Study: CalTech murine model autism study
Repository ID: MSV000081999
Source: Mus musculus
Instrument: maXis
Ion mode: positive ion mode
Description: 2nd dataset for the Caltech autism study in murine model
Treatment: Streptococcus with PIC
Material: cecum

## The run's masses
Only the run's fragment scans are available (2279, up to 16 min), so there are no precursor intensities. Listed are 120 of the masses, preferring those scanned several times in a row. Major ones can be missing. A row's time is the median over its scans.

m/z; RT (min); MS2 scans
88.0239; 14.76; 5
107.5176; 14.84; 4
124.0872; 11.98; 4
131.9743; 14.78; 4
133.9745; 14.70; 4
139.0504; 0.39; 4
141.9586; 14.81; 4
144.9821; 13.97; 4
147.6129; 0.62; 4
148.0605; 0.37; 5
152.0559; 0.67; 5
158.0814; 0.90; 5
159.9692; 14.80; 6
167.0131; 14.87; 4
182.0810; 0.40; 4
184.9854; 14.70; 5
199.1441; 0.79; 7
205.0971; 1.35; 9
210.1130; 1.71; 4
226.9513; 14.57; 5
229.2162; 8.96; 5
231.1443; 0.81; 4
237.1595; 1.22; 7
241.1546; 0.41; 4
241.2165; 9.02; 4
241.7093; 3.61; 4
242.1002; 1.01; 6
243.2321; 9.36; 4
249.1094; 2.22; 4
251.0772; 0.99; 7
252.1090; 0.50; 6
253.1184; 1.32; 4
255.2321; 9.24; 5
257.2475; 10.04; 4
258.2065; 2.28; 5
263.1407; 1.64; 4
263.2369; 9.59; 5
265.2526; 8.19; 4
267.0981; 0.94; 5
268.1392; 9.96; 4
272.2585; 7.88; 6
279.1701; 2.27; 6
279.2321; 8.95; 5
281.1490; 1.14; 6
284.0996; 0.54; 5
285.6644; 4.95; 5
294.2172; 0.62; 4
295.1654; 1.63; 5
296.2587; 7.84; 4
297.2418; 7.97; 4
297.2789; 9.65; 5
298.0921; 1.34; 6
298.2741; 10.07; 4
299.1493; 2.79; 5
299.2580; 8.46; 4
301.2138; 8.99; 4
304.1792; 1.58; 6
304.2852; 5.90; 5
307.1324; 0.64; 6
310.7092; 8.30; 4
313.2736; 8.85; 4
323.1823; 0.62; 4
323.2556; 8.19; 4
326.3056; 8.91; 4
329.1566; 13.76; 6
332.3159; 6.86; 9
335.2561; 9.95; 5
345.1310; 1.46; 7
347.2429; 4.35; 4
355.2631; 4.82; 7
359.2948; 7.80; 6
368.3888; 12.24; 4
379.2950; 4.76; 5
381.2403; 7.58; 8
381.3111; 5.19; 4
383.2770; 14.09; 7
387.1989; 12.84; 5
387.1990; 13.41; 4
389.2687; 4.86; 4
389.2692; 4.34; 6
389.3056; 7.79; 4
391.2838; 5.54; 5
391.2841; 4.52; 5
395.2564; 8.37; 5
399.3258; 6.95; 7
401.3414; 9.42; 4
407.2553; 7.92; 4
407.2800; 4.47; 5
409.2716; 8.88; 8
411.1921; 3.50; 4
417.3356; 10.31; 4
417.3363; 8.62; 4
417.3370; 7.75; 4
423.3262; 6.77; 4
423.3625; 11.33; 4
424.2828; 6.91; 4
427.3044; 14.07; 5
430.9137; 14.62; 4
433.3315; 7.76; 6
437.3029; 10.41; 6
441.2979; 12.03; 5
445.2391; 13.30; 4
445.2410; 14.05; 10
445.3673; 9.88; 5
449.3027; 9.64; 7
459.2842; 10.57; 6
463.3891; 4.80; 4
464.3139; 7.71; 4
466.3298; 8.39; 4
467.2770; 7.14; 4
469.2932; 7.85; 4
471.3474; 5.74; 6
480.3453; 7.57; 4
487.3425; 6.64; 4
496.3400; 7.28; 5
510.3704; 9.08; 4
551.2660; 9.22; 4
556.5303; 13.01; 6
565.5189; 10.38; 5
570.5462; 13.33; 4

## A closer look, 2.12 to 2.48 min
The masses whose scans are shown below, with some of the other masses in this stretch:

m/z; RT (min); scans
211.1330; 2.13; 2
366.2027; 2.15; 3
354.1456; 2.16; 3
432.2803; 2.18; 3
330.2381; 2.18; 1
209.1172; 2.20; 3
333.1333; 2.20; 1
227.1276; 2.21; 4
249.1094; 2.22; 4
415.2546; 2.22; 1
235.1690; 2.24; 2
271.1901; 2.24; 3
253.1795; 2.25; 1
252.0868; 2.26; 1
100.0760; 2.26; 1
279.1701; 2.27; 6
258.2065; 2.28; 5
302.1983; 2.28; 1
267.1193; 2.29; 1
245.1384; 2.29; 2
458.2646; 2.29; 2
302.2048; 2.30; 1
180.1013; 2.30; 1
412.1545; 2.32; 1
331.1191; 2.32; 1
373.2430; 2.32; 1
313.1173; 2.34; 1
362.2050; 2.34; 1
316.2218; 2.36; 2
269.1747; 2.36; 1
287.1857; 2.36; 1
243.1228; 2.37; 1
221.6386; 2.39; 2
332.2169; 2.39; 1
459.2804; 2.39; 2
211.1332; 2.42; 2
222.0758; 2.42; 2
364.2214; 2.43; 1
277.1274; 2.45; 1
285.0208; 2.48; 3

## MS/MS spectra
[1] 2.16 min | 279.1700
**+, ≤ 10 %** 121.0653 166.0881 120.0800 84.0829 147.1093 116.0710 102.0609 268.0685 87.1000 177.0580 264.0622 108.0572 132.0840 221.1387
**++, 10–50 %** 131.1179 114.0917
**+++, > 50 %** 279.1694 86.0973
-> Ion C15H23N2O3+, likely [M+H]+ of C15H22N2O3; structure open. Likely class: Carboxylic acids and derivatives.
Fragment ions:
  m/z 86.0973 C5H12N+ loss of C10H11NO3
  m/z 114.0917 C6H12NO+ loss of C9H11NO2
  m/z 116.0710 C5H10NO2+ loss of C10H13NO
  m/z 120.0800 C8H10N+ loss of C7H13NO3
  m/z 121.0653 C8H9O+ loss of C7H14N2O2
  m/z 131.1179 C6H15N2O+ loss of C9H8O2
  m/z 279.1694 C15H23N2O3+ precursor
Structure candidates for C15H22N2O3 [M+H]+, most likely first:
  0.15 H-Ile-Phe, CCC(C)C(N)C(=O)NC(Cc1ccccc1)C(=O)O
  0.06 H-Leu-Phe-OH, CC(C)CC(N)C(=O)NC(Cc1ccccc1)C(=O)O
  0.79 not listed

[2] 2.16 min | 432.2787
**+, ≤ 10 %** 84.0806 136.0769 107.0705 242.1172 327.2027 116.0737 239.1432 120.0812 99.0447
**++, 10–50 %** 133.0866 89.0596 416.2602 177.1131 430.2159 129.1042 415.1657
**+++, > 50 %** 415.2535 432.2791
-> [M+NH4]+ of C18H38O10, probably Nonaethylene glycol, OCCOCCOCCOCCOCCOCCOCCOCCOCCO. Likely class: Organooxygen compounds. This scan alone may not settle the call.
Fragment ions:
  m/z 89.0596 C4H9O2+
  m/z 99.0447 C5H7O2+
  m/z 107.0705 C4H11O3+
  m/z 133.0866 C6H13O3+
  m/z 177.1131 C8H17O4+
  m/z 327.2027 C14H31O8+ loss of C4H11NO2
  m/z 415.2535 C18H39O10+ loss of NH3
  m/z 432.2791 C18H42NO10+ precursor
Structure candidates for C18H38O10 [M+NH4]+, most likely first:
  0.81 Nonaethylene glycol, OCCOCCOCCOCCOCCOCCOCCOCCOCCO
  0.19 not listed

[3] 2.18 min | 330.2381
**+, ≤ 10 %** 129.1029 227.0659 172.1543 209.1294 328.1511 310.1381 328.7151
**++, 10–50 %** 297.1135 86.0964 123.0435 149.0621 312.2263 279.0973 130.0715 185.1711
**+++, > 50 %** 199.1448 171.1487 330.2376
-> Ion C16H32N3O4+, likely [M+H]+ of C16H31N3O4; structure open.
Fragment ions:
  m/z 86.0964 C5H12N+
  m/z 123.0435 C7H7O2+
  m/z 129.1029 C6H13N2O+
  m/z 171.1487 C9H19N2O+ loss of C7H13NO3
  m/z 199.1448 C10H19N2O2+ loss of C6H13NO2
  m/z 312.2263 C16H30N3O3+ loss of H2O
  m/z 330.2376 C16H32N3O4+ precursor

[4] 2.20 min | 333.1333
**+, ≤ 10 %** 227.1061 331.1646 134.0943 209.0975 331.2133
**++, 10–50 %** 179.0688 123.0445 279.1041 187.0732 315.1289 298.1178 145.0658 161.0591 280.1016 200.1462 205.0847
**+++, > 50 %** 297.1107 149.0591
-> Composition C18H21O6+; not identified further.
Fragment ions:
  m/z 123.0445 C7H7O2+
  m/z 145.0658 C10H9O+ loss of C8H12O5
  m/z 149.0591 C9H9O2+ loss of C9H12O4
  m/z 161.0591 C10H9O2+ loss of C8H12O4
  m/z 179.0688 C10H11O3+ loss of C8H10O3
  m/z 205.0847 C12H13O3+ loss of C6H8O3
  m/z 209.0975 C15H13O+ loss of C3H8O5
  m/z 227.1061 C15H15O2+ loss of C3H6O4
  m/z 297.1107 C18H17O4+ loss of 2 H2O

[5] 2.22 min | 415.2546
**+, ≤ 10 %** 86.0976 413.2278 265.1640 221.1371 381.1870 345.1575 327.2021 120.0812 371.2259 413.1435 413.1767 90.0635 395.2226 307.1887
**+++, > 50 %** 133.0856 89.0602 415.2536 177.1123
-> Comes out with scan 2, and the two masses fit one molecule, C18H38O10, as [M+NH4]+ there and [M+H]+ here. Level 3: C18H38O10 | [M+H]+ | Nonaethylene glycol or isomer | OCCOCCOCCOCCOCCOCCOCCOCCOCCO. Compound class: Organic oxygen compounds / Organooxygen compounds.
Fragment ions:
  m/z 89.0602 C4H9O2+
  m/z 133.0856 C6H13O3+
  m/z 177.1123 C8H17O4+
  m/z 221.1371 C10H21O5+ loss of C8H18O5
  m/z 265.1640 C12H25O6+ loss of C6H14O4
  m/z 327.2021 C14H31O8+ loss of C4H8O2
  m/z 371.2259 C16H35O9+ loss of C2H4O
  m/z 415.2536 C18H39O10+ precursor

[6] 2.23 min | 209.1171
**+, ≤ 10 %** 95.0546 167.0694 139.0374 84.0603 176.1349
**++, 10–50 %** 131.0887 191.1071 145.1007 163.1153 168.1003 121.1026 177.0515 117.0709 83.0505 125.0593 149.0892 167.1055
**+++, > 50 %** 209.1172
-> Composition C12H17O3+; not identified further.

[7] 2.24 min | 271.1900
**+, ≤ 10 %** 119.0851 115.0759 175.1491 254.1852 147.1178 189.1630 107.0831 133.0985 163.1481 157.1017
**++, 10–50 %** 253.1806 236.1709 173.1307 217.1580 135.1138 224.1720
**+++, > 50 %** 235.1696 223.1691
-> Ion C15H27O4+, likely [M+H]+ of C15H26O4; structure open.
Fragment ions:
  m/z 115.0759 C6H11O2+ loss of C9H16O2
  m/z 119.0851 C9H11+
  m/z 147.1178 C11H15+
  m/z 157.1017 C12H13+
  m/z 163.1481 C12H19+ loss of C3H8O4
  m/z 175.1491 C13H19+
  m/z 189.1630 C14H21+
  m/z 217.1580 C15H21O+ loss of 3 H2O
  m/z 223.1691 C14H23O2+ loss of CH4O2
  m/z 235.1696 C15H23O2+ loss of 2 H2O
  m/z 253.1806 C15H25O3+ loss of H2O

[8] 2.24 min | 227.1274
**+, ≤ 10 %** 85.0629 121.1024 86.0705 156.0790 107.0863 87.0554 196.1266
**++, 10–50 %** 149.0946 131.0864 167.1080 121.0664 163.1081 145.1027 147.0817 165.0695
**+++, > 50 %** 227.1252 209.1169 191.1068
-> Mass differences fit H2O to 209.1169, 2 H2O to 191.1068. Small ions: 167.1080 C10H15O2+, 121.1024 C9H13+, 107.0863 C8H11+, 86.0705 C3H8N3+.

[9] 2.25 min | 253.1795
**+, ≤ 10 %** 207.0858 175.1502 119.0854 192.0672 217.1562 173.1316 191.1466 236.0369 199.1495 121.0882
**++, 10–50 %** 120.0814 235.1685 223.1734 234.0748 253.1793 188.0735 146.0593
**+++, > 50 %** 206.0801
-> Elutes with scan 7, and together they fit one molecule, C15H26O4, as [M+H]+ there and [M+H-H2O]+ here. From this scan alone: Mass differences fit H2O to 235.1685. Small ions: 119.0854 C9H11+.

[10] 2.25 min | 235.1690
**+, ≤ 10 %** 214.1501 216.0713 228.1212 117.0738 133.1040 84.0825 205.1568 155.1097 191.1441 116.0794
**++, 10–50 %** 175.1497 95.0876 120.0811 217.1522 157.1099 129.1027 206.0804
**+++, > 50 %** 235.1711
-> Unassigned.

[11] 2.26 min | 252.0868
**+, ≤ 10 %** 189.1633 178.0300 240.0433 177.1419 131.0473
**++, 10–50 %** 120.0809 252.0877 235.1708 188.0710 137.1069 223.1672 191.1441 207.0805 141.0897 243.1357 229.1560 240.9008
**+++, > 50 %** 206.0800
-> Ion C12H14NO5+, likely [M+H]+ of C12H13NO5; structure open.
Fragment ions:
  m/z 120.0809 C8H10N+ loss of C4H4O5
  m/z 188.0710 C11H10NO2+ loss of CH2O2 + H2O
  m/z 206.0800 C11H12NO3+ loss of CH2O2
  m/z 252.0877 C12H14NO5+ precursor
Structure candidates for C12H13NO5 [M+H]+, most likely first:
  0.07 n-carboxyacetyl-d-phenylalanine, O=C(O)CC(=O)NC(Cc1ccccc1)C(=O)O
  0.03 O=C(CO)C(=O)NC(Cc1ccccc1)C(=O)O (in silico)
  0.90 not listed

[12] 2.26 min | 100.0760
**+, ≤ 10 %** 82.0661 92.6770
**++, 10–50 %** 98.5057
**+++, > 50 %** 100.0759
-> Ion formula probably C5H10NO+. Another ion of the same compound would help confirm this.

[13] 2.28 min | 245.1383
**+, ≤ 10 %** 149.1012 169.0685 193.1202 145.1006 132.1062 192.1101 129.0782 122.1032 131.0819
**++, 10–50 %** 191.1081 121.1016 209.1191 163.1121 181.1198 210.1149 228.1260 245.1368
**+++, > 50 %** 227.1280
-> Composition C12H21O5+; not identified further. Another ion of the same compound would help confirm this.
Fragment ions:
  m/z 121.1016 C9H13+ loss of C3H8O5
  m/z 145.1006 C11H13+
  m/z 163.1121 C11H15O+
  m/z 191.1081 C12H15O2+ loss of 3 H2O
  m/z 227.1280 C12H19O4+ loss of H2O
  m/z 245.1368 C12H21O5+ precursor

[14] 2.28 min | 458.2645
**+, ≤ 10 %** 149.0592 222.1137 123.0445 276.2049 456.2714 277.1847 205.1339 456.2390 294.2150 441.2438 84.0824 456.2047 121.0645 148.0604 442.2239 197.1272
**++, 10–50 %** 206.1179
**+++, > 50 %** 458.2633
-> Ion formula probably C25H36N3O5+.
Fragment ions:
  m/z 121.0645 C8H9O+
  m/z 123.0445 C7H7O2+
  m/z 148.0604 C5H10NO4+
  m/z 149.0592 C9H9O2+
  m/z 197.1272 C10H17N2O2+
  m/z 205.1339 C12H17N2O+
  m/z 206.1179 C12H16NO2+
  m/z 222.1137 C12H16NO3+
  m/z 458.2633 C25H36N3O5+ precursor

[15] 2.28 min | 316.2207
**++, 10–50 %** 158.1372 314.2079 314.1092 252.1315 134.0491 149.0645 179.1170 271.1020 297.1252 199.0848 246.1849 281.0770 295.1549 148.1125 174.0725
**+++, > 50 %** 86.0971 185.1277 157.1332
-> Ion formula probably C15H30N3O4+. This scan alone may not settle the call.

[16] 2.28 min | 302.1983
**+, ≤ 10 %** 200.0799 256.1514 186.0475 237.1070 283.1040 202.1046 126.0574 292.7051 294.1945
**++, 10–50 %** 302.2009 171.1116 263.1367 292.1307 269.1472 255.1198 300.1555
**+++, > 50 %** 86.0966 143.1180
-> Small ions: 86.0966 C5H12N+.

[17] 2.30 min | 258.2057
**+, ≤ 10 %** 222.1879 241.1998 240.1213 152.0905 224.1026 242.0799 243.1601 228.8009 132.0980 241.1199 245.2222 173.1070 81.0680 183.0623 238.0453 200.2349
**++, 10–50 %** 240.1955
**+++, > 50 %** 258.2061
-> Ion C14H28NO3+, likely [M+H]+ of C14H27NO3; structure open. This scan alone may not settle the call.
Fragment ions:
  m/z 240.1955 C14H26NO2+ loss of H2O
  m/z 258.2061 C14H28NO3+ precursor

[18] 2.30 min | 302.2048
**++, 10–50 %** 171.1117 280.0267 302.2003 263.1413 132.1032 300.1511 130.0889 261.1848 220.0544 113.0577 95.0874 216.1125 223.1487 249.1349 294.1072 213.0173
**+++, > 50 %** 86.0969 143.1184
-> Candidate ion formulas, none certain: C14H28N3O4+, score 0.09. Small ions: 132.1032 C6H14NO2+, 86.0969 C5H12N+.

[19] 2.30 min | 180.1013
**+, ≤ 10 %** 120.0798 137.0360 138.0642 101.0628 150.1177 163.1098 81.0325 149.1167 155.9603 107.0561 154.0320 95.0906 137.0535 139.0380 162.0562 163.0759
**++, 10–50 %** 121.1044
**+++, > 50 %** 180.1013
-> Ion C10H14NO2+, likely [M+H]+ of C10H13NO2; structure open.

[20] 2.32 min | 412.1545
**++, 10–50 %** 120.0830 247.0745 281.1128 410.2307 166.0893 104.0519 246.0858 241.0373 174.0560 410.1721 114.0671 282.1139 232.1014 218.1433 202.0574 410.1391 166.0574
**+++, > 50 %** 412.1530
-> Unassigned.

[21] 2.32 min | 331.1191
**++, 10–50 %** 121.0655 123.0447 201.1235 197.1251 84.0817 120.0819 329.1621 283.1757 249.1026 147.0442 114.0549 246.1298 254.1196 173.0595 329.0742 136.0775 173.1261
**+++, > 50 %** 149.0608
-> Candidate ion formulas, none certain: C17H20N2O3P+, score 0.09. Small ions: 121.0655 C8H9O+, 120.0819 C8H10N+, 114.0549 C5H8NO2+, 84.0817 C5H10N+.

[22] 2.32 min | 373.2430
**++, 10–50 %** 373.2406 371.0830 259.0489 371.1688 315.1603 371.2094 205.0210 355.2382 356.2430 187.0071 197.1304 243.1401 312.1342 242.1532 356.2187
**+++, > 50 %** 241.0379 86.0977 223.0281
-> Ion formula probably C17H33N4O5+. This scan alone may not settle the call. Much of the strong signal is not assigned to this ion.

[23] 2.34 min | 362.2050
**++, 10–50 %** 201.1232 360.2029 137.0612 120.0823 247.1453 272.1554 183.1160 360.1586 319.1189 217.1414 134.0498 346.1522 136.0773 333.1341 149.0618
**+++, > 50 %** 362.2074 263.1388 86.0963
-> Ion formula probably C19H28N3O4+. This scan alone may not settle the call.

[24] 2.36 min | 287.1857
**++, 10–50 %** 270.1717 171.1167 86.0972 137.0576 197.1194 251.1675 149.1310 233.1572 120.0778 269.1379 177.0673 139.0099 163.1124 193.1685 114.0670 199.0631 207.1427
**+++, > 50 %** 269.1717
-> Small ions: 86.0972 C5H12N+.

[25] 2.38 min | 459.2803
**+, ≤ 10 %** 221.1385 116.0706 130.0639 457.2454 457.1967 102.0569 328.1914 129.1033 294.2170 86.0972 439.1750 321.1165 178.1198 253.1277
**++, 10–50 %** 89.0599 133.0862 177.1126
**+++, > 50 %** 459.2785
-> Small ions: 129.1033 C6H13N2O+, 116.0706 C5H10NO2+, 89.0599 C4H9O2+, 86.0972 C5H12N+.

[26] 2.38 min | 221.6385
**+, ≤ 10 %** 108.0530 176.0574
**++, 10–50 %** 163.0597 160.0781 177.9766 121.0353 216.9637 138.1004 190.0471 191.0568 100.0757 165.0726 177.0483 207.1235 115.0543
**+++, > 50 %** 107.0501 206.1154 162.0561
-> Not annotated.

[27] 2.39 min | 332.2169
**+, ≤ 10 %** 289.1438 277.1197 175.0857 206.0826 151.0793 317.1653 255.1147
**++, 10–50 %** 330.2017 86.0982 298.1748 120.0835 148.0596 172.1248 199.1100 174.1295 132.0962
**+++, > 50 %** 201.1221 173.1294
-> Ion C15H30N3O5+, likely [M+H]+ of C15H29N3O5; structure open. Likely class: Carboxylic acids and derivatives. This scan alone may not settle the call.
Fragment ions:
  m/z 148.0596 C5H10NO4+ loss of C10H20N2O
  m/z 173.1294 C8H17N2O2+ loss of C7H13NO3
  m/z 175.0857 C10H11N2O+
  m/z 201.1221 C9H17N2O3+ loss of C6H13NO2
  m/z 298.1748 C14H24N3O4+
Structure candidates for C15H29N3O5 [M+H]+, most likely first:
  0.19 Ser-Leu-Leu, CC(C)CC(NC(=O)C(CC(C)C)NC(=O)C(N)CO)C(=O)O
  0.08 Ser-Leu-Ile, CCC(C)C(NC(=O)C(CC(C)C)NC(=O)C(N)CO)C(=O)O
  0.06 Ser-Ile-Leu, CCC(C)C(NC(=O)C(N)CO)C(=O)NC(CC(C)C)C(=O)O
  0.04 Ser-Ile-Ile, CCC(C)C(NC(=O)C(NC(=O)C(N)CO)C(C)CC)C(=O)O
  0.63 not listed

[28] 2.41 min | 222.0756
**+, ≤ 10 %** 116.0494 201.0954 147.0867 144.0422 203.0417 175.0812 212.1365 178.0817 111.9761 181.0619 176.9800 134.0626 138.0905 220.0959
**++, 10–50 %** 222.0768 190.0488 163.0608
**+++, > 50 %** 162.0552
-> Composition C11H12NO4+; not identified further. This scan alone may not settle the call.
Fragment ions:
  m/z 116.0494 C8H6N+ loss of C3H6O4
  m/z 162.0552 C9H8NO2+ loss of C2H4O2
  m/z 190.0488 C10H8NO3+ loss of CH4O
  m/z 222.0768 C11H12NO4+ precursor

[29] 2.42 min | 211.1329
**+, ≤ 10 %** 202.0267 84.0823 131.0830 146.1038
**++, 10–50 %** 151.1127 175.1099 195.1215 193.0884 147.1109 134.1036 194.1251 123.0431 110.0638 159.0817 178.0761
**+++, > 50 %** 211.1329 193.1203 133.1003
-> Mass differences fit C2H4O2 to 151.1127. Small ions: 151.1127 C10H15O+.

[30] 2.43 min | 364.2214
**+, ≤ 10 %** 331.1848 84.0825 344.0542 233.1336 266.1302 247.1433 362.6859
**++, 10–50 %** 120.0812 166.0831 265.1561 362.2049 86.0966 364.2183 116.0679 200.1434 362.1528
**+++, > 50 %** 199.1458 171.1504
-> Ion C19H30N3O4+, likely [M+H]+ of C19H29N3O4; structure open. This scan alone may not settle the call.
Fragment ions:
  m/z 86.0966 C5H12N+
  m/z 120.0812 C8H10N+
  m/z 166.0831 C4H12N3O4+ loss of C15H18
  m/z 171.1504 C9H19N2O+ loss of C10H11NO3
  m/z 199.1458 C10H19N2O2+ loss of C9H11NO2
  m/z 200.1434 C14H18N+ loss of C5H12N2O4
  m/z 233.1336 C18H17+
  m/z 247.1433 C14H19N2O2+ loss of C5H11NO2
  m/z 265.1561 C14H21N2O3+ loss of C5H9NO
Structure candidates for C19H29N3O4 [M+H]+, most likely first:
  0.08 Val-Val-Phe, CC(C)C(N)C(=O)NC(C(=O)NC(Cc1ccccc1)C(=O)O)C(C)C
  0.03 CCCC(=O)NC(CCCCN)C(=O)NC(Cc1ccccc1)C(=O)O (in silico)
  0.89 not listed

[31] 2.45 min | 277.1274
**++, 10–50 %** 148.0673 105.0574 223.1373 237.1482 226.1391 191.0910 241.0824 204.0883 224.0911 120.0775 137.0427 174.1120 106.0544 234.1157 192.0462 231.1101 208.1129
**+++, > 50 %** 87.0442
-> Small ions: 87.0442 C4H7O2+.

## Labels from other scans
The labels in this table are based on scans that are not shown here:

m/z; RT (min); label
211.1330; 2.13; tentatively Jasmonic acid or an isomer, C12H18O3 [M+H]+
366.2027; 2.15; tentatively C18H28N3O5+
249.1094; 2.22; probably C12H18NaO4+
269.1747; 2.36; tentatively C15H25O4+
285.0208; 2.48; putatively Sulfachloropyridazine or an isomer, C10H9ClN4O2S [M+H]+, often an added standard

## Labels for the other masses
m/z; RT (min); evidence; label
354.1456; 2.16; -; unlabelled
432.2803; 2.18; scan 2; likely Nonaethylene glycol, C18H38O10 [M+NH4]+, usually a lab contaminant
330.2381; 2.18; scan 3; probably C16H31N3O4 [M+H]+
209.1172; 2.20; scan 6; probably C12H17O3+
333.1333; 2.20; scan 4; C18H21O6+
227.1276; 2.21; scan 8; unlabelled
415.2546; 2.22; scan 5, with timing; probably [M+H]+ of the molecule that gives 432.2803 (likely Nonaethylene glycol), usually a lab contaminant
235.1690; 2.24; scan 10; unlabelled
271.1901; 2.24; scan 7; probably C15H26O4 [M+H]+
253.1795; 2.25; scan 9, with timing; probably [M+H-H2O]+ of the molecule that gives 271.1901 (C15H26O4)
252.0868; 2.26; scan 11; probably C12H13NO5 [M+H]+
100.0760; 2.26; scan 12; tentatively C5H10NO+
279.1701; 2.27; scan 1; probably C15H22N2O3 [M+H]+
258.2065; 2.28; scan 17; probably C14H27NO3 [M+H]+
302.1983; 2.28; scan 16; unlabelled
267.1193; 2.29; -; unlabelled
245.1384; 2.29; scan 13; probably C12H21O5+
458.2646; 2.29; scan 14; tentatively C25H36N3O5+
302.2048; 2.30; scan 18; unlabelled
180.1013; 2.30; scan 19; probably C10H13NO2 [M+H]+
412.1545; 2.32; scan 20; unlabelled
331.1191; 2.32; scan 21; unlabelled
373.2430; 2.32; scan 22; tentatively C17H33N4O5+ (the spectrum may be mixed)
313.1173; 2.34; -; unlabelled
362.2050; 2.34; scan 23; tentatively C19H28N3O4+
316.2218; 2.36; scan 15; tentatively C15H30N3O4+
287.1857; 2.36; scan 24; unlabelled
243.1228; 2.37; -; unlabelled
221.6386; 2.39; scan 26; unlabelled
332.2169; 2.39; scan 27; probably C15H29N3O5 [M+H]+
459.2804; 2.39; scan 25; unlabelled
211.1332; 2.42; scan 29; unlabelled
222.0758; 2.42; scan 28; probably C11H12NO4+
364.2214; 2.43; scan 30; probably C19H29N3O4 [M+H]+
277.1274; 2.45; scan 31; unlabelled

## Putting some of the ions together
- At 2.18 min, 2 masses probably come from one molecule, likely Nonaethylene glycol (C18H38O10), usually a lab contaminant: 432.2803 [M+NH4]+ and 415.2546 [M+H]+.
- At 2.24 min, 2 masses probably come from one molecule, C15H26O4: 271.1901 [M+H]+ and 253.1795 [M+H-H2O]+.